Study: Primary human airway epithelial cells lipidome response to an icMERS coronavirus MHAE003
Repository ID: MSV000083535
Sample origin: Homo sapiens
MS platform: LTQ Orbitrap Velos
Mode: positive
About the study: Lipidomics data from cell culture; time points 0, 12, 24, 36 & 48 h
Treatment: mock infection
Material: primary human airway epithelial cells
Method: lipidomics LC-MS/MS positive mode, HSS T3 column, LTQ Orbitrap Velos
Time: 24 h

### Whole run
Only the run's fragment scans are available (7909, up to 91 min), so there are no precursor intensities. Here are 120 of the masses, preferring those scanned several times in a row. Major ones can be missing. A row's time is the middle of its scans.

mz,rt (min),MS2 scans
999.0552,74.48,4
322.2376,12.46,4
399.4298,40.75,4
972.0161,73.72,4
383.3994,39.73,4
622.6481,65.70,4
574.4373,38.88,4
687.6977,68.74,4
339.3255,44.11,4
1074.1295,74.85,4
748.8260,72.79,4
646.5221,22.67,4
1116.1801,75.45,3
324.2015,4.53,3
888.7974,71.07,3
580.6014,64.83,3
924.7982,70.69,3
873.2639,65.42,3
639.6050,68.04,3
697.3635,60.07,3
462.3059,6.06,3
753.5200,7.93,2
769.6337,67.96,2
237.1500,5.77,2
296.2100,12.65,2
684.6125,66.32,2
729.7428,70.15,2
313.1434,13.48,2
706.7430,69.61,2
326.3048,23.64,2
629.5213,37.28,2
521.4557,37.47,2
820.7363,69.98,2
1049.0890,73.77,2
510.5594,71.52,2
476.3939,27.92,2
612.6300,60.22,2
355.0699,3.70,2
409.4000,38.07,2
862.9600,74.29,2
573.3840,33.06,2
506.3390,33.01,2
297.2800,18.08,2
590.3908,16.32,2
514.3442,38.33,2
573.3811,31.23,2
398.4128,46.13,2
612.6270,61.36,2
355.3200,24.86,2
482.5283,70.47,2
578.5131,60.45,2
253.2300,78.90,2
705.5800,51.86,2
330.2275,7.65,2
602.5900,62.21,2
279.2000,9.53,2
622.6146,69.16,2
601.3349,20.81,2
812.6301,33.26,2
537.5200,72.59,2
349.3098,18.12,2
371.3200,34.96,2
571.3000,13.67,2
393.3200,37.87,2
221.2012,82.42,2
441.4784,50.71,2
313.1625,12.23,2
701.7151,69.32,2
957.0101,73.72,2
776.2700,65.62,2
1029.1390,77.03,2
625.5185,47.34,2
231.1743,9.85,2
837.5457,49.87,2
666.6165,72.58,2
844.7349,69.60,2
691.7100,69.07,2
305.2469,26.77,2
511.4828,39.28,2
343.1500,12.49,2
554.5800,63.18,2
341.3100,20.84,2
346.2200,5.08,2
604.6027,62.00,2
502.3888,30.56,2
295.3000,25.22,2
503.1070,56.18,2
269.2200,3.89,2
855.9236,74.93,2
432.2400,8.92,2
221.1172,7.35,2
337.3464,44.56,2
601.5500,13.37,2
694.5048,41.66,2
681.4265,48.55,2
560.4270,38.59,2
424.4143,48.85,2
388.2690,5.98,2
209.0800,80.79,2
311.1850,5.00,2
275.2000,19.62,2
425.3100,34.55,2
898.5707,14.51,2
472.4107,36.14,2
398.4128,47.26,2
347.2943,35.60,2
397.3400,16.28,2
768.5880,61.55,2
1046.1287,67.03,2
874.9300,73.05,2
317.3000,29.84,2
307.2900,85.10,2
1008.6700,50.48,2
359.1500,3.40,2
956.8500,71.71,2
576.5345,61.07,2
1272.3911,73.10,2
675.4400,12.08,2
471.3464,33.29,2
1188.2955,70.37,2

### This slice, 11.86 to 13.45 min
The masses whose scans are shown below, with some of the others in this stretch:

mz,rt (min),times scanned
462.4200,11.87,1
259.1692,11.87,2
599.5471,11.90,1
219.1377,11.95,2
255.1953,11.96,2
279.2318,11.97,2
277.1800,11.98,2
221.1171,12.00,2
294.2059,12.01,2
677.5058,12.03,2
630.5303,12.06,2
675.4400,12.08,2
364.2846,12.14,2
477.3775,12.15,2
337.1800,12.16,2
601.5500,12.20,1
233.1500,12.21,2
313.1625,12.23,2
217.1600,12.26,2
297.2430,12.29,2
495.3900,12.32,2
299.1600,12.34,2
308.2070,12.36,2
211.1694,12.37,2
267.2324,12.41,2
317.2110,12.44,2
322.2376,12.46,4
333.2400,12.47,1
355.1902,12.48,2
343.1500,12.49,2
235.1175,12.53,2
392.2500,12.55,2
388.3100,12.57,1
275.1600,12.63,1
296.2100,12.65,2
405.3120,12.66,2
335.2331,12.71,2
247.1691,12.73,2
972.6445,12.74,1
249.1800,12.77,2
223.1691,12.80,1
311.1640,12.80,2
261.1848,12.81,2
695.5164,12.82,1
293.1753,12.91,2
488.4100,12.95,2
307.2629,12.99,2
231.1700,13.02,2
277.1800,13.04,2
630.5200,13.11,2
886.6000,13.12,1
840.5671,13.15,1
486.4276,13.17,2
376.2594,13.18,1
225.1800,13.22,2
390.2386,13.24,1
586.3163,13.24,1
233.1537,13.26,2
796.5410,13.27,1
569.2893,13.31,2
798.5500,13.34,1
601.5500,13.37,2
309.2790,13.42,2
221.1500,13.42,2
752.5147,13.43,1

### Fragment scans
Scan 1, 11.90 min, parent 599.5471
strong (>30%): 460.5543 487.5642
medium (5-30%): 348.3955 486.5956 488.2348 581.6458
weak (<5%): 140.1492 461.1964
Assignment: Composition C35H67N8+; not identified further. A better scan would help confirm this. Much of the strong signal is not assigned to this ion.

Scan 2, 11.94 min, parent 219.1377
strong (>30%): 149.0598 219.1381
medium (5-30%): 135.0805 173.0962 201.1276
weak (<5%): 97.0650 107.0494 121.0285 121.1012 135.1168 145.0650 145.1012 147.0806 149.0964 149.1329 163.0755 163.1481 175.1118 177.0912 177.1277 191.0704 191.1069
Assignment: Composition C14H19O2+; not identified further.
Fragment ions:
219.1381 = C14H19O2+ (precursor)
201.1276 = C14H17O+ loss of H2O
191.1069 = C12H15O2+ loss of C2H4
177.0912 = C11H13O2+ loss of C3H6
173.0962 = C12H13O+ loss of C2H6O
149.0964 = C10H13O+ loss of C4H6O
149.0598 = C9H9O2+ loss of C5H10
145.0650 = C10H9O+ loss of C4H10O
135.0805 = C9H11O+ loss of C5H8O
121.0285 = C7H5O2+ loss of C7H14
97.0650 = C6H9O+

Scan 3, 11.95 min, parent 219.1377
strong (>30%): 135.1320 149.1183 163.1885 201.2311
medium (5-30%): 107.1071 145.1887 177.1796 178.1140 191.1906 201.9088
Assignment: Composition C14H19O2+; not identified further. A better scan would help confirm this. Much of the strong signal is not assigned to this ion.

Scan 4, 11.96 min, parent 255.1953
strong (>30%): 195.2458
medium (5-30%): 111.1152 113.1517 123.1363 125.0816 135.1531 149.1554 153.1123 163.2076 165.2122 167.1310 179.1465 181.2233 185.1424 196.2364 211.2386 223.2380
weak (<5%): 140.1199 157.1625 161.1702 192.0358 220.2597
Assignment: Composition C15H27O3+; not identified further. A better scan would help confirm this. Much of the strong signal is not assigned to this ion.

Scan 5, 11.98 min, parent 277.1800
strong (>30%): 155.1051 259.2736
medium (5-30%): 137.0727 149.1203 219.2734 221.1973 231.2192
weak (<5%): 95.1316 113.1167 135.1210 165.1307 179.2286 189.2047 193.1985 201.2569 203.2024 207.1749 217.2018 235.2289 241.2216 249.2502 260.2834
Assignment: Composition C17H25O3+; not identified further. A better scan would help confirm this. Much of the strong signal is not assigned to this ion.

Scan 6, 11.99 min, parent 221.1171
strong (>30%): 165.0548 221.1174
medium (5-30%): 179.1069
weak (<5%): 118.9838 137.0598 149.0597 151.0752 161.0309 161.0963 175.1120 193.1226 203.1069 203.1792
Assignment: Composition C13H17O3+; not identified further.
Fragment ions:
221.1174 = C13H17O3+ (precursor)
203.1069 = C13H15O2+ loss of H2O
193.1226 = C12H17O2+ loss of CO
179.1069 = C11H15O2+ loss of C2H2O
175.1120 = C12H15O+ loss of CH2O2
165.0548 = C9H9O3+ loss of C4H8
161.0963 = C11H13O+ loss of C2H4O2
137.0598 = C8H9O2+ loss of C5H8O

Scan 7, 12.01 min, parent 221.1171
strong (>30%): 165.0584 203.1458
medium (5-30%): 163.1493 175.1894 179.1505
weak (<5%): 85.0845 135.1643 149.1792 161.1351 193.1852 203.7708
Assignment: Composition C13H17O3+; not identified further. A better scan would help confirm this. Much of the strong signal is not assigned to this ion.

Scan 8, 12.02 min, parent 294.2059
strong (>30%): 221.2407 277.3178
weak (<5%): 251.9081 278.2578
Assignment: Ion formula probably C17H28NO3+. Much of the strong signal is not assigned to this ion.

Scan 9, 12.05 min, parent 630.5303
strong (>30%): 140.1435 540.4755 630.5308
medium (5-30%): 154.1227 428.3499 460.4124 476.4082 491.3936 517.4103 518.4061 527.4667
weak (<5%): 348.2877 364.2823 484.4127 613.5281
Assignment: Likely inorganic or metal-containing ion. A better scan would help confirm this.

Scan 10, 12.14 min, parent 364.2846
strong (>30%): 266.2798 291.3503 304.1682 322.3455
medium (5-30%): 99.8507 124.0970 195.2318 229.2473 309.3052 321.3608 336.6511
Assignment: Composition C22H38NO3+; not identified further. A better scan would help confirm this. Much of the strong signal is not assigned to this ion.

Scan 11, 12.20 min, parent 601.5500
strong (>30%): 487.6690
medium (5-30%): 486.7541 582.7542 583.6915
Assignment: Likely inorganic or metal-containing ion.

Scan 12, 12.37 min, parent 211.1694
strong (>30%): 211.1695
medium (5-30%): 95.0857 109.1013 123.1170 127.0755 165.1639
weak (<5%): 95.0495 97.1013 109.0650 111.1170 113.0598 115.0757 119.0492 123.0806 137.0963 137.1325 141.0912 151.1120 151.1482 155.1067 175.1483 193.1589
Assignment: Ion C13H23O2+, likely [M+H]+ of C13H22O2; structure open.
Fragment ions:
211.1695 = C13H23O2+ (precursor)
193.1589 = C13H21O+ loss of H2O
175.1483 = C13H19+ loss of 2 H2O
165.1639 = C12H21+ loss of CH2O2
155.1067 = C9H15O2+ loss of C4H8
151.1482 = C11H19+ loss of C2H4O2
151.1120 = C10H15O+ loss of C3H8O
141.0912 = C8H13O2+ loss of C5H10
137.1325 = C10H17+ loss of C3H6O2
137.0963 = C9H13O+ loss of C4H10O
127.0755 = C7H11O2+ loss of C6H12
123.1170 = C9H15+ loss of C4H8O2
123.0806 = C8H11O+ loss of C5H12O
115.0757 = C6H11O2+ loss of C7H12
113.0598 = C6H9O2+ loss of C7H14
111.1170 = C8H15+
109.1013 = C8H13+
109.0650 = C7H9O+
97.1013 = C7H13+
95.0857 = C7H11+
95.0495 = C6H7O+
Chance of each structure for C13H22O2 [M+H]+:
0.17 2-heptyl-3,4-dimethyl-2H-furan-5-one, CCCCCCCC1OC(=O)C(C)=C1C
0.04 5-methyl-3-(5-methylheptyl)furan-2(5H)-one, CCC(C)CCCCC1=CC(C)OC1=O
0.03 3-nonylideneoxolan-2-one, CCCCCCCCC=C1CCOC1=O
0.76 something else

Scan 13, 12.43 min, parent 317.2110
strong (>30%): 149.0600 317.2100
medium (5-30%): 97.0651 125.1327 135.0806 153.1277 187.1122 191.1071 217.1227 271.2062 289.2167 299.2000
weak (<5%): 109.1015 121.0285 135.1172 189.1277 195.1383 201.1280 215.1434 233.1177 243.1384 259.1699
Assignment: Composition C20H29O3+; not identified further.
Fragment ions:
317.2100 = C20H29O3+ (precursor)
299.2000 = C20H27O2+ loss of H2O
289.2167 = C19H29O2+ loss of CO
271.2062 = C19H27O+ loss of CH2O2
259.1699 = C17H23O2+ loss of C3H6O
217.1227 = C14H17O2+
215.1434 = C15H19O+
191.1071 = C12H15O2+
189.1277 = C13H17O+
187.1122 = C13H15O+
153.1277 = C10H17O+
149.0600 = C9H9O2+
135.1172 = C10H15+
135.0806 = C9H11O+
125.1327 = C9H17+
121.0285 = C7H5O2+
97.0651 = C6H9O+

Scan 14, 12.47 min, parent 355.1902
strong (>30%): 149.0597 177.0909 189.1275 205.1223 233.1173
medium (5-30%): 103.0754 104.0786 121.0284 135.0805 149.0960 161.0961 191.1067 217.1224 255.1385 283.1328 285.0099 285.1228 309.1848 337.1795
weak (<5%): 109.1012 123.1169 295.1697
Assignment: Composition C22H27O4+; not identified further.
Fragment ions:
337.1795 = C22H25O3+ loss of H2O
309.1848 = C21H25O2+ loss of CH2O2
295.1697 = C20H23O2+ loss of C2H4O2
283.1328 = C18H19O3+ loss of C4H8O
255.1385 = C17H19O2+
233.1173 = C14H17O3+
217.1224 = C14H17O2+
205.1223 = C13H17O2+
191.1067 = C12H15O2+
189.1275 = C13H17O+
177.0909 = C11H13O2+
161.0961 = C11H13O+
149.0960 = C10H13O+
149.0597 = C9H9O2+
135.0805 = C9H11O+
123.1169 = C9H15+
121.0284 = C7H5O2+
109.1012 = C8H13+
103.0754 = C5H11O2+

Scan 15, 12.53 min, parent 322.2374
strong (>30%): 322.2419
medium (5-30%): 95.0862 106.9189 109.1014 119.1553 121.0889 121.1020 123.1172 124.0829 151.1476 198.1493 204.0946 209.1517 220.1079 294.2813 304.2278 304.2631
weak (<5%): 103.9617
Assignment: Composition C19H32NO3+; not identified further.
Fragment ions:
304.2278 = C19H30NO2+ loss of H2O
198.1493 = C11H20NO2+
151.1476 = C11H19+
123.1172 = C9H15+
121.1020 = C9H13+
121.0889 = C8H11N+•
109.1014 = C8H13+
95.0862 = C7H11+

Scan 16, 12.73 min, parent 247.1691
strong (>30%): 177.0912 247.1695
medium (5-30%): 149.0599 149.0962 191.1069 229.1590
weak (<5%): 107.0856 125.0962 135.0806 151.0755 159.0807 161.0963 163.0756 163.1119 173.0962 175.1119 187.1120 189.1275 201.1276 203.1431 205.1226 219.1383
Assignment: Composition C16H23O2+; not identified further.
Fragment ions:
247.1695 = C16H23O2+ (precursor)
229.1590 = C16H21O+ loss of H2O
219.1383 = C14H19O2+ loss of C2H4
203.1431 = C14H19O+ loss of C2H4O
201.1276 = C14H17O+ loss of C2H6O
191.1069 = C12H15O2+ loss of C4H8
189.1275 = C13H17O+ loss of C3H6O
187.1120 = C13H15O+ loss of C3H8O
177.0912 = C11H13O2+ loss of C5H10
175.1119 = C12H15O+ loss of C4H8O
173.0962 = C12H13O+ loss of C4H10O
163.1119 = C11H15O+ loss of C5H8O
163.0756 = C10H11O2+ loss of C6H12
159.0807 = C11H11O+ loss of C5H12O
151.0755 = C9H11O2+ loss of C7H12
149.0962 = C10H13O+ loss of C6H10O
149.0599 = C9H9O2+ loss of C7H14
135.0806 = C9H11O+
125.0962 = C8H13O+
107.0856 = C8H11+

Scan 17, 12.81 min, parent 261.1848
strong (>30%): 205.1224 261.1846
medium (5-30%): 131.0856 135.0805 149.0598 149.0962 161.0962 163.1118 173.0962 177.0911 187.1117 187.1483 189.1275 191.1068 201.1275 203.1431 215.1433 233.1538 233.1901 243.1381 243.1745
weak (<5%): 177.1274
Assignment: Composition C17H25O2+; not identified further.
Fragment ions:
261.1846 = C17H25O2+ (precursor)
243.1745 = C17H23O+ loss of H2O
233.1901 = C16H25O+ loss of CO
233.1538 = C15H21O2+ loss of C2H4
215.1433 = C15H19O+ loss of C2H6O
205.1224 = C13H17O2+ loss of C4H8
203.1431 = C14H19O+ loss of C3H6O
201.1275 = C14H17O+ loss of C3H8O
191.1068 = C12H15O2+ loss of C5H10
189.1275 = C13H17O+ loss of C4H8O
187.1483 = C14H19+ loss of C3H6O2
187.1117 = C13H15O+ loss of C4H10O
177.1274 = C12H17O+ loss of C5H8O
177.0911 = C11H13O2+ loss of C6H12
173.0962 = C12H13O+ loss of C5H12O
163.1118 = C11H15O+ loss of C6H10O
161.0962 = C11H13O+
149.0962 = C10H13O+
149.0598 = C9H9O2+
135.0805 = C9H11O+
131.0856 = C10H11+

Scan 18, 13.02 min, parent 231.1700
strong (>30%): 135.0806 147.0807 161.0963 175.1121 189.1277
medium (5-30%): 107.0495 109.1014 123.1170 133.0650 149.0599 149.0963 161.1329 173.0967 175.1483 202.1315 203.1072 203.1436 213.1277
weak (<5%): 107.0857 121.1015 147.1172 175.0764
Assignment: Low-mass fragments fit 123.1170 C9H15+, 109.1014 C8H13+. No confident formula. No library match.

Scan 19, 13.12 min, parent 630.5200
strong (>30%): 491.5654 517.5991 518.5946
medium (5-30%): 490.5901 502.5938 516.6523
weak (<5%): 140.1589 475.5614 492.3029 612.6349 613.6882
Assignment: Likely inorganic or metal-containing ion. A better scan would help confirm this.

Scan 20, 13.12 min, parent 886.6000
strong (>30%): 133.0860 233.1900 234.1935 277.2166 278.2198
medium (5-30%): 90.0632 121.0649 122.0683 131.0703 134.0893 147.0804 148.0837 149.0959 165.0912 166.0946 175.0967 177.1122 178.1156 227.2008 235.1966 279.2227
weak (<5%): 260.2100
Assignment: Ion formula probably C44H86NO16+. What was isolated is the M+2 isotope of that ion.

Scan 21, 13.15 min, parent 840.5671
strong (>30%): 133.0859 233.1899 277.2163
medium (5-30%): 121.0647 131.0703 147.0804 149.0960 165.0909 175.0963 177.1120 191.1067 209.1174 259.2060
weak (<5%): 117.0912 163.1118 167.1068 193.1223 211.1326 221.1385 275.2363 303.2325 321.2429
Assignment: Ion C42H82NO15+, likely [M+NH4]+ of C42H78O15; structure open.
Fragment ions:
321.2429 = C20H33O3+
277.2163 = C18H29O2+
259.2060 = C18H27O+
233.1899 = C16H25O+
209.1174 = C12H17O3+
191.1067 = C12H15O2+
177.1120 = C8H17O4+
175.0963 = C8H15O4+
165.0909 = C10H13O2+
149.0960 = C10H13O+
147.0804 = C10H11O+
133.0859 = C6H13O3+
131.0703 = C6H11O3+
121.0647 = C8H9O+
117.0912 = C6H13O2+
Chance of each structure for C42H78O15 [M+NH4]+:
0.45 Triton X-100.14, CC(C)(C)CC(C)(C)c1ccc(OCCOCCOCCOCCOCCOCCOCCOCCOCCOCCOCCOCCOCCOCCO)cc1
0.15 CCCCCCCCc1ccc(OCCOCCOCCOCCOCCOCCOCCOCCOCCOCCOCCOCCOCCOCCO)cc1
0.40 something else

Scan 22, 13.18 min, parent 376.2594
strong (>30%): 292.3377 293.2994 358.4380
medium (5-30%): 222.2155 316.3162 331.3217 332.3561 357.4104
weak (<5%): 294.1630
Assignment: Ion formula probably C21H34N3O3+. A better scan would help confirm this.

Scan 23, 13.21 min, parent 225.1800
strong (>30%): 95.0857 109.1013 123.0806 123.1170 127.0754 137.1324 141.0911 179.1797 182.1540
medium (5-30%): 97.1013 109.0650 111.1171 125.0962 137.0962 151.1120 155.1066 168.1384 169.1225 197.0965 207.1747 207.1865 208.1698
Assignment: No confident formula. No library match.

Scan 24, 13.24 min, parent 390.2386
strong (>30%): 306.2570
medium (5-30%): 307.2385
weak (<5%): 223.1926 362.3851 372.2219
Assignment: Ion formula probably C21H32N3O4+. A better scan would help confirm this.

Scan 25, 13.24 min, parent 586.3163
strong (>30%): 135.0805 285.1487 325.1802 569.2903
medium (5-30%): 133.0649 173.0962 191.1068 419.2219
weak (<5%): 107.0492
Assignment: Tentatively CC(C)(c1ccc(O)cc1)c1ccc(OCC(O)COc2ccc(C(C)(C)c3ccc(OCC4CO4)cc3)cc2)cc1 or a related isomer (C36H40O6, [M+NH4]+). Class: Benzene and substituted derivatives.
Fragment ions:
569.2903 = C36H41O6+ loss of NH3
419.2219 = C27H31O4+
325.1802 = C21H25O3+
285.1487 = C18H21O3+
191.1068 = C12H15O2+
173.0962 = C12H13O+
135.0805 = C9H11O+
133.0649 = C9H9O+
107.0492 = C7H7O+
Chance of each structure for C36H40O6 [M+NH4]+:
0.39 CC(C)(c1ccc(O)cc1)c1ccc(OCC(O)COc2ccc(C(C)(C)c3ccc(OCC4CO4)cc3)cc2)cc1
0.32 CC1(C)c2ccc(cc2)OCC(O)COc2ccc(cc2)C(C)(C)c2ccc(cc2)OCC(O)COc2ccc1cc2
0.29 something else

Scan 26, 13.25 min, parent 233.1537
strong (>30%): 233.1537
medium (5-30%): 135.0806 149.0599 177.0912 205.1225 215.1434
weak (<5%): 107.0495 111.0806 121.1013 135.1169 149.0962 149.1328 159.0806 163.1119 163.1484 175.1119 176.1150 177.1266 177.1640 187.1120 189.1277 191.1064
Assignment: Ion C15H21O2+, likely [M+H]+ of C15H20O2; structure open.
Fragment ions:
233.1537 = C15H21O2+ (precursor)
215.1434 = C15H19O+ loss of H2O
205.1225 = C13H17O2+ loss of C2H4
191.1064 = C12H15O2+ loss of C3H6
189.1277 = C13H17O+ loss of C2H4O
187.1120 = C13H15O+ loss of C2H6O
177.1640 = C13H21+ loss of C2O2
177.1266 = C12H17O+ loss of C3H4O
177.0912 = C11H13O2+ loss of C4H8
175.1119 = C12H15O+ loss of C3H6O
163.1484 = C12H19+ loss of C3H2O2
163.1119 = C11H15O+ loss of C4H6O
159.0806 = C11H11O+ loss of C4H10O
149.1328 = C11H17+ loss of C4H4O2
149.0962 = C10H13O+ loss of C5H8O
149.0599 = C9H9O2+ loss of C6H12
135.1169 = C10H15+ loss of C5H6O2
135.0806 = C9H11O+ loss of C6H10O
121.1013 = C9H13+
111.0806 = C7H11O+
107.0495 = C7H7O+

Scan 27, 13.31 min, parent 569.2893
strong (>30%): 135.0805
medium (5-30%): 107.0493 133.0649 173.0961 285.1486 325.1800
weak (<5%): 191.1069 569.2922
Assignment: Appears at about the same time as scan 25, and the two masses fit one molecule, C36H40O6, as [M+NH4]+ there and [M+H]+ here. Tentatively CC(C)(c1ccc(O)cc1)c1ccc(OCC(O)COc2ccc(C(C)(C)c3ccc(OCC4CO4)cc3)cc2)cc1 or a related isomer (C36H40O6, [M+H]+). Class: Benzene and substituted derivatives.
Fragment ions:
569.2922 = C36H41O6+ (precursor)
325.1800 = C21H25O3+
285.1486 = C18H21O3+
173.0961 = C12H13O+
135.0805 = C9H11O+
133.0649 = C9H9O+
107.0493 = C7H7O+

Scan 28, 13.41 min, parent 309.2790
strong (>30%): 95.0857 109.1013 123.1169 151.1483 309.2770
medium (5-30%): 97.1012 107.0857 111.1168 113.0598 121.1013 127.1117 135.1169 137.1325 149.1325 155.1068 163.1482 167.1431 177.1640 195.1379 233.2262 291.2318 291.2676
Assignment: Ion C20H37O2+, likely [M+H]+ of C20H36O2; structure open.
Fragment ions:
309.2770 = C20H37O2+ (precursor)
291.2676 = C20H35O+ loss of H2O
233.2262 = C17H29+ loss of C3H8O2
195.1379 = C12H19O2+
177.1640 = C13H21+
167.1431 = C11H19O+
163.1482 = C12H19+
155.1068 = C9H15O2+
151.1483 = C11H19+
149.1325 = C11H17+
137.1325 = C10H17+
135.1169 = C10H15+
127.1117 = C8H15O+
123.1169 = C9H15+
121.1013 = C9H13+
113.0598 = C6H9O2+
111.1168 = C8H15+
109.1013 = C8H13+
107.0857 = C8H11+
97.1012 = C7H13+
95.0857 = C7H11+

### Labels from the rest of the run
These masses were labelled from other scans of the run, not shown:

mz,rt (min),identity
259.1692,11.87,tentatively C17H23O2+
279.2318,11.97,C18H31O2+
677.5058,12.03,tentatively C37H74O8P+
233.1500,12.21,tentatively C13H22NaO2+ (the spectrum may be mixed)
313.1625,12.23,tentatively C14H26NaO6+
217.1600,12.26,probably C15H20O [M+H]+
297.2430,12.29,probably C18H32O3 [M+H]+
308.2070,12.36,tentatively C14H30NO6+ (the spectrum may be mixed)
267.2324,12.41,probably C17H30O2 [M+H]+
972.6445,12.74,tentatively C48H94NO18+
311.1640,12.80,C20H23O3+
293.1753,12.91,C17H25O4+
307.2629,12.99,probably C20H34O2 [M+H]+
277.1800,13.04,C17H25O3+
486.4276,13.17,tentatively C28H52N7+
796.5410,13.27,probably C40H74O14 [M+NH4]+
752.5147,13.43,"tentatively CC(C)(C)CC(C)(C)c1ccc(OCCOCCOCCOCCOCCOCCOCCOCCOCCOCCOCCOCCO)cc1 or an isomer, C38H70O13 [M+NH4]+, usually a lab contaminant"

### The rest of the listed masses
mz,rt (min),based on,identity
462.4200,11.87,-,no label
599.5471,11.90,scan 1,probably C35H67N8+ (the spectrum may be mixed)
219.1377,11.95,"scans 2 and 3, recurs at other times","C14H19O2+ (perhaps background, or a peak's tail)"
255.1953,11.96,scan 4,probably C15H27O3+ (the spectrum may be mixed)
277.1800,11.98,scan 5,probably C17H25O3+ (the spectrum may be mixed)
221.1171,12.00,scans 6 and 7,C13H17O3+
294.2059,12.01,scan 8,tentatively C17H28NO3+ (the spectrum may be mixed)
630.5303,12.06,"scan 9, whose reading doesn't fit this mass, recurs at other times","no label (perhaps background, or a peak's tail)"
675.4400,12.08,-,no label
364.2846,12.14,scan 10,probably C22H38NO3+ (the spectrum may be mixed)
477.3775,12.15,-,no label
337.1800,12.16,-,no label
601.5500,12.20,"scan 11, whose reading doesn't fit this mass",no label
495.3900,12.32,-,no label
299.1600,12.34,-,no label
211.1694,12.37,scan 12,probably C13H22O2 [M+H]+
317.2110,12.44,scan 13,C20H29O3+
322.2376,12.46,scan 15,C19H32NO3+
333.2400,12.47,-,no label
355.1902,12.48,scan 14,C22H27O4+
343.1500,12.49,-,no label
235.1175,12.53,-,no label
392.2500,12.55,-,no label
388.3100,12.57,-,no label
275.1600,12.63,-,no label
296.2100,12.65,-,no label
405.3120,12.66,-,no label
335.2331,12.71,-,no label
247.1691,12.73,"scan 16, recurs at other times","C16H23O2+ (perhaps background, or a peak's tail)"
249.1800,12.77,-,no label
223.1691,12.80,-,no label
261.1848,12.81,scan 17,C17H25O2+
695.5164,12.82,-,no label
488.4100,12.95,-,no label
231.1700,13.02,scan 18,no label
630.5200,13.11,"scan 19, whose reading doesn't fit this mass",no label
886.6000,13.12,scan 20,perhaps an isotope peak of C44H86NO16+
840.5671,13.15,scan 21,probably C42H78O15 [M+NH4]+
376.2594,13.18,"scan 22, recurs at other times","tentatively C21H34N3O3+ (perhaps background, or a peak's tail)"
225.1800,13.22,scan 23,no label
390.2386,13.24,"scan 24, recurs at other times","tentatively C21H32N3O4+ (perhaps background, or a peak's tail)"
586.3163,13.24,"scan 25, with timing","probably [M+NH4]+ of the molecule that gives 569.2893 (C36H40O6), usually a lab contaminant"
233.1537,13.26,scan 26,probably C15H20O2 [M+H]+
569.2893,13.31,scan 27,"tentatively CC(C)(c1ccc(O)cc1)c1ccc(OCC(O)COc2ccc(C(C)(C)c3ccc(OCC4CO4)cc3)cc2)cc1 or an isomer, C36H40O6 [M+H]+, usually a lab contaminant"
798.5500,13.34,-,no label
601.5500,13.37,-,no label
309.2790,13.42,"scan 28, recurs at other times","probably C20H36O2 [M+H]+ (perhaps background, or a peak's tail)"
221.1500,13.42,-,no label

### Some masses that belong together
- At 13.31 min, 2 masses probably come from one molecule, tentatively CC(C)(c1ccc(O)cc1)c1ccc(OCC(O)COc2ccc(C(C)(C)c3ccc(OCC4CO4)cc3)cc2)cc1 or an isomer (C36H40O6), usually a lab contaminant: 569.2893 [M+H]+ and 586.3163 [M+NH4]+.